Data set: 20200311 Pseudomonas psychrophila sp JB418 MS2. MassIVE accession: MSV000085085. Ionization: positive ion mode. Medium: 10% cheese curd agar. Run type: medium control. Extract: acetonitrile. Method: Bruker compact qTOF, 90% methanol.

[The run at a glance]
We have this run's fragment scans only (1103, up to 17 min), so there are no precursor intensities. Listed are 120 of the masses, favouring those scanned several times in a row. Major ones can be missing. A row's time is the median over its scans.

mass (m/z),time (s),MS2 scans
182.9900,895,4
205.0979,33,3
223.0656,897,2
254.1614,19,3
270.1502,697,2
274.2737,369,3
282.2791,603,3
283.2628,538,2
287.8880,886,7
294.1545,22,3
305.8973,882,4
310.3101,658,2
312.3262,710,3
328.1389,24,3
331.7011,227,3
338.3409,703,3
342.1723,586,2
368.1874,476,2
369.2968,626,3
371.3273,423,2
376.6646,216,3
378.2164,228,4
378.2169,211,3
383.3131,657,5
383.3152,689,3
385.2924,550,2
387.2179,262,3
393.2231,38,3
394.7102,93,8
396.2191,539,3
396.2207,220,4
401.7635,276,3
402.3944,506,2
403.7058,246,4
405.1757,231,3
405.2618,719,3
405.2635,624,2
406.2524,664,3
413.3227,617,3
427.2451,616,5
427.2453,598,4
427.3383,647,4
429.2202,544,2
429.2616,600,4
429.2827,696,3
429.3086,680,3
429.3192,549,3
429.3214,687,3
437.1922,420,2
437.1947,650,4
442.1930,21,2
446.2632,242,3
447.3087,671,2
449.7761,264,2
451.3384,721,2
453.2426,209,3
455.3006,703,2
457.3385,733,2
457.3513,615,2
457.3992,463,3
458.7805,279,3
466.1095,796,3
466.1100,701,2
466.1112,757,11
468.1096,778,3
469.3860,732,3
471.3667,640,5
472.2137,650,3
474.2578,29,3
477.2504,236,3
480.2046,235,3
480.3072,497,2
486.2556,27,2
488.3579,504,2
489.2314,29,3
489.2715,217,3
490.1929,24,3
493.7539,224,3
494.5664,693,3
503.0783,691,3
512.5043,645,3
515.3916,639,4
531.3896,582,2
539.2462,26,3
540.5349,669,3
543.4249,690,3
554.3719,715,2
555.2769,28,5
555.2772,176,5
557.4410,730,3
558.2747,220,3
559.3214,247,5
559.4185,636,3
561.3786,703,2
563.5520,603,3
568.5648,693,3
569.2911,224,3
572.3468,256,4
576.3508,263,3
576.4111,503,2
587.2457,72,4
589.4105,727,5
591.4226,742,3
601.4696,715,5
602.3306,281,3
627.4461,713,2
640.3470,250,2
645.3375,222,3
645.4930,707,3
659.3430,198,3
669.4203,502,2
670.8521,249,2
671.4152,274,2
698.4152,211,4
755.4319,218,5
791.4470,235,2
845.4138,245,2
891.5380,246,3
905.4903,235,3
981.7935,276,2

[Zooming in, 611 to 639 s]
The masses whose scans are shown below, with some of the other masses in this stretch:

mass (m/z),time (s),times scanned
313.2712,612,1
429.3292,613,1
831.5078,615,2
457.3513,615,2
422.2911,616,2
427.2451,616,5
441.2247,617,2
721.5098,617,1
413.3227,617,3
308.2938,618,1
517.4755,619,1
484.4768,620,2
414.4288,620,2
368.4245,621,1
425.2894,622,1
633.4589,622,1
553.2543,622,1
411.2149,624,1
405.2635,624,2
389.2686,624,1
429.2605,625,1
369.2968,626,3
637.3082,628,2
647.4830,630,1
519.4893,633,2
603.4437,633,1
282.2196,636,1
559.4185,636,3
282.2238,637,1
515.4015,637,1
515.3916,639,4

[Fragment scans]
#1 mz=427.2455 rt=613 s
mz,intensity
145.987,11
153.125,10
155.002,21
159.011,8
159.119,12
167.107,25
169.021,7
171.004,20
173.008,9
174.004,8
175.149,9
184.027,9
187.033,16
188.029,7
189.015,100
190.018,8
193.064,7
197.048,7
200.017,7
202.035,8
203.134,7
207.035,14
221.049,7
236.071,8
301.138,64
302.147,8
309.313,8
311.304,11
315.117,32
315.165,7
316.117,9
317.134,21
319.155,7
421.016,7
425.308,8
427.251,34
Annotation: Assigned product ions: 189.015 C8H6NaO4+, 167.107 C10H15O2+. Best ion formula, uncertain: C24H36NaO5+.

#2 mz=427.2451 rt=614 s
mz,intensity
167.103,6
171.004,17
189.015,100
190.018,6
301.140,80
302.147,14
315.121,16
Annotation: Fragment formulas: 315.121 C16H20NaO5+, 301.140 C16H22NaO4+, 189.015 C8H6NaO4+. Ion C24H36NaO5+, likely [M+Na]+ of C24H36O5; structure open. Likely class: Benzene and substituted derivatives.
Possible structures for C24H36O5 [M+Na]+ (probability):
- 2-O-octanoyl 1-O-octyl benzene-1,2-dicarboxylate, CCCCCCCCOC(=O)c1ccccc1C(=O)OC(=O)CCCCCCC: 49%
- CCCCC(CC)COC(=O)c1ccccc1C(=O)OC(=O)C(CC)CCCC (in silico): 3%
- none of these: 48%

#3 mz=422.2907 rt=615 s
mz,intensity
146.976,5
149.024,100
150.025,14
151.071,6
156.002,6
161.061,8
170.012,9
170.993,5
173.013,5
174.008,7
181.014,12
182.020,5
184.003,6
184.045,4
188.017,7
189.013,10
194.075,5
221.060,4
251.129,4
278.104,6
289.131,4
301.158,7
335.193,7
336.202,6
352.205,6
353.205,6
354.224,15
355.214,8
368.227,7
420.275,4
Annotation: Elutes with scan 2, and the two masses fit one molecule, C24H36O5, as [M+Na]+ there and [M+NH4]+ here. So this ion is probably C24H40NO5+.

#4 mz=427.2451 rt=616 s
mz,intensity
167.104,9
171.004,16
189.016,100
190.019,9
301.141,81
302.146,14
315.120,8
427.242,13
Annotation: Assigned product ions: 301.141 C16H22NaO4+, 189.016 C8H6NaO4+. Ion C24H36NaO5+, likely [M+Na]+ of C24H36O5; structure open. Likely class: Benzene and substituted derivatives.
Possible structures for C24H36O5 [M+Na]+ (probability):
- 2-O-octanoyl 1-O-octyl benzene-1,2-dicarboxylate, CCCCCCCCOC(=O)c1ccccc1C(=O)OC(=O)CCCCCCC: 49%
- CCCCC(CC)COC(=O)c1ccccc1C(=O)OC(=O)C(CC)CCCC (in silico): 3%
- none of these: 48%

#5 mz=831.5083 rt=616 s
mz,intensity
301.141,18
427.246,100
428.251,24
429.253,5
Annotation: The ion is C48H72NaO10+. Likely class: Benzene and substituted derivatives.

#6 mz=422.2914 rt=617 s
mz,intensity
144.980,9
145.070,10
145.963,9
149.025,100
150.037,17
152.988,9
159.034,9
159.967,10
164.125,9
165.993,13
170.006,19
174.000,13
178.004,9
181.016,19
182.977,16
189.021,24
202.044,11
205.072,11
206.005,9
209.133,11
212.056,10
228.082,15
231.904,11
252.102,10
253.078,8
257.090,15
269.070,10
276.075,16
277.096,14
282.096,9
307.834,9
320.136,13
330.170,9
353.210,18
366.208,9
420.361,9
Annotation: Elutes with scan 2, and the two masses fit one molecule, C24H36O5, as [M+Na]+ there and [M+NH4]+ here. That would make the ion C24H40NO5+.

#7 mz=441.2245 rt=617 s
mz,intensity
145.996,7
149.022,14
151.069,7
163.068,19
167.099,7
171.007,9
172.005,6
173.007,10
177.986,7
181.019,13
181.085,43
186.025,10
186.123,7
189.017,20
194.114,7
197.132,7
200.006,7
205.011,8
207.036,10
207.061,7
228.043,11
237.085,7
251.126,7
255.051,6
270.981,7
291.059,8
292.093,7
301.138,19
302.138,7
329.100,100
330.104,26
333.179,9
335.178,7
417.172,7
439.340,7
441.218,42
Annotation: Fragments: 329.100 C16H18NaO6+, 181.085 C8H14NaO3+. Best ion formula, uncertain: C24H34NaO6+.

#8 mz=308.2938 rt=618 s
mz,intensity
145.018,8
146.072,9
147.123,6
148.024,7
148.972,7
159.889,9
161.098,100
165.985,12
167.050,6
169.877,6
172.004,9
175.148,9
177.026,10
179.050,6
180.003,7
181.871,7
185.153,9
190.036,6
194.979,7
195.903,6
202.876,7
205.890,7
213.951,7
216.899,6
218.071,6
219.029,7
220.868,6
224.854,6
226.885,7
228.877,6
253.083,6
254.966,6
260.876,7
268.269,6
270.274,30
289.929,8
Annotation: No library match. No formula scored well.

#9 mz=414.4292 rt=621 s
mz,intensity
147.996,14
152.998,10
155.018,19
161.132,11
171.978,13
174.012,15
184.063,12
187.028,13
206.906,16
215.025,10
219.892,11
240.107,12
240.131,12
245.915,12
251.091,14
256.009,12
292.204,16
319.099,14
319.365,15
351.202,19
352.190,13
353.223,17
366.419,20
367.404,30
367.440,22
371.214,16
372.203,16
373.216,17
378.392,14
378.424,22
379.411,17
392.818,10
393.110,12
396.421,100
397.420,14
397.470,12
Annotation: Best ion formula, uncertain: C26H56NO2+. Much of the strong signal is not assigned to this ion.

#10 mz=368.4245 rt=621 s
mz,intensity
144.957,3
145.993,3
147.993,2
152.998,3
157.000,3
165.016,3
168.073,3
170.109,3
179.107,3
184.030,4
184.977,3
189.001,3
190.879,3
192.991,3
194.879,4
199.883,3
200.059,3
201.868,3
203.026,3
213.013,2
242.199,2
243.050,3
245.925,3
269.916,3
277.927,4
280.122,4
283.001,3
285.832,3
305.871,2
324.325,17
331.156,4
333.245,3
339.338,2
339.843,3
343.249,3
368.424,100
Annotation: Best ion formula, uncertain: C25H54N+.

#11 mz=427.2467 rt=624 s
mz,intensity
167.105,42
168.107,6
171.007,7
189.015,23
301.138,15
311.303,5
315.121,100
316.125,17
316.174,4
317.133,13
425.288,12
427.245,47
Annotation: Best ion formula, uncertain: C24H36NaO5+. A better scan would help confirm this.

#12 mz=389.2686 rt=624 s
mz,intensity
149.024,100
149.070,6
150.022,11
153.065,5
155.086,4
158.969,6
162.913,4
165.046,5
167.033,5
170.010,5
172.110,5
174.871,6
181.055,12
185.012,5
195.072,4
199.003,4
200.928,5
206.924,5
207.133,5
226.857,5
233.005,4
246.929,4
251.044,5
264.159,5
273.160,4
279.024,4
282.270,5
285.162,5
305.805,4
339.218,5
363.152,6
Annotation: Peaks explained: 167.033 C8H7O4+, 155.086 C12H11+, 149.024 C8H5O3+. Best ion formula, uncertain: C24H37O4+. Likely class: Benzene and substituted derivatives.
Possible structures for C24H36O4 [M+H]+ (probability):
- 2-hexadec-15-enoxycarbonylbenzoic acid, C=CCCCCCCCCCCCCCCOC(=O)c1ccccc1C(=O)O: 15%
- 2-[(E)-hexadec-1-enoxy]carbonylbenzoic acid, CCCCCCCCCCCCCCC=COC(=O)c1ccccc1C(=O)O: 6%
- 2-[(E)-hexadec-8-enoxy]carbonylbenzoic acid, CCCCCCCC=CCCCCCCCOC(=O)c1ccccc1C(=O)O: 5%
- 2-[(E)-hexadec-10-enoxy]carbonylbenzoic acid, CCCCCC=CCCCCCCCCCOC(=O)c1ccccc1C(=O)O: 5%
- 2-[(E)-hexadec-9-enoxy]carbonylbenzoic acid, CCCCCCC=CCCCCCCCCOC(=O)c1ccccc1C(=O)O: 4%
- none of these: 65%

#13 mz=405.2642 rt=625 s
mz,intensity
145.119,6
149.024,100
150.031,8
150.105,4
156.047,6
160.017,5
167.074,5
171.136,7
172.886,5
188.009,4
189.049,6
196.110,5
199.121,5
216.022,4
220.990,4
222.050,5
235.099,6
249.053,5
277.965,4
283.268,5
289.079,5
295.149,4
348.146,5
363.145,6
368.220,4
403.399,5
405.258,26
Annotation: Best ion formula, uncertain: C24H37O5+.

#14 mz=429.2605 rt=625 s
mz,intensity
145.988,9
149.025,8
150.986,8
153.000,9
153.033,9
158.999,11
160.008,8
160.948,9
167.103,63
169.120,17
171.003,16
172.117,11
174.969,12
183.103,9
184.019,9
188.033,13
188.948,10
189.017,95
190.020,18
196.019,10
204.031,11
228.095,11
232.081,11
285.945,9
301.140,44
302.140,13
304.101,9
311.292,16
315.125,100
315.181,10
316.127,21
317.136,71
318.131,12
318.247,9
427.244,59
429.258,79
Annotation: Fragments: 317.136 C16H22NaO5+, 301.140 C16H22NaO4+, 169.120 C8H18NaO2+, 167.103 C8H16NaO2+. Best ion formula, uncertain: C24H38NaO5+.

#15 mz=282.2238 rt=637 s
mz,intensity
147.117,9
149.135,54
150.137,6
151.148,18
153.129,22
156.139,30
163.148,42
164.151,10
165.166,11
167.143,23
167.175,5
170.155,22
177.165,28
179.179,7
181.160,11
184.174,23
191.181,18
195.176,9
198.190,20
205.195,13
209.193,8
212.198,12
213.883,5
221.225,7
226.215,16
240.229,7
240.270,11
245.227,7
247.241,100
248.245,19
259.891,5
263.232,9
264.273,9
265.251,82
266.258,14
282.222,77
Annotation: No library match. No formula scored well. By mass alone: 163.148 C12H19+, 151.148 C11H19+.

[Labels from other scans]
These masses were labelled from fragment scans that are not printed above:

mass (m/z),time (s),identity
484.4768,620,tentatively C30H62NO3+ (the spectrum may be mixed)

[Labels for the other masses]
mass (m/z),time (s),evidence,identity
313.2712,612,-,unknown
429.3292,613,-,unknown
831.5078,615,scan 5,C48H72NaO10+
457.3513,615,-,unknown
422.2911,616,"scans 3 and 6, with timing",probably [M+NH4]+ of the molecule that gives 427.2451 (C24H36O5)
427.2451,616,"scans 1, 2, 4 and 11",probably C24H36O5 [M+Na]+
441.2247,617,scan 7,tentatively C24H34NaO6+
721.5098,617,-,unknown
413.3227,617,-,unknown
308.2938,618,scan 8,unknown
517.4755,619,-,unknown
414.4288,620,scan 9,tentatively C26H56NO2+ (the spectrum may be mixed)
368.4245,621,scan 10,tentatively C25H54N+
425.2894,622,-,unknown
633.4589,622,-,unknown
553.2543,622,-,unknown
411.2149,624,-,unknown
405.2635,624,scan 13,tentatively C24H37O5+
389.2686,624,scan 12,tentatively C24H37O4+
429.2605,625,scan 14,tentatively C24H38NaO5+
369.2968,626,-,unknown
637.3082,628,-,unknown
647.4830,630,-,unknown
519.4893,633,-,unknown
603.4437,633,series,"probably a PEG-type polymer or detergent, one of a series 44.026 Da apart in neutral mass"
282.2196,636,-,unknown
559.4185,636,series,"probably a PEG-type polymer or detergent, one of a series 44.026 Da apart in neutral mass"
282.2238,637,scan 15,unknown
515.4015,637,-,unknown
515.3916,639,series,"probably a PEG-type polymer or detergent, one of a series 44.026 Da apart in neutral mass"

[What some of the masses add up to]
- At 616 s, 2 masses probably come from one molecule, C24H36O5: 427.2451 [M+Na]+ and 422.2911 [M+NH4]+.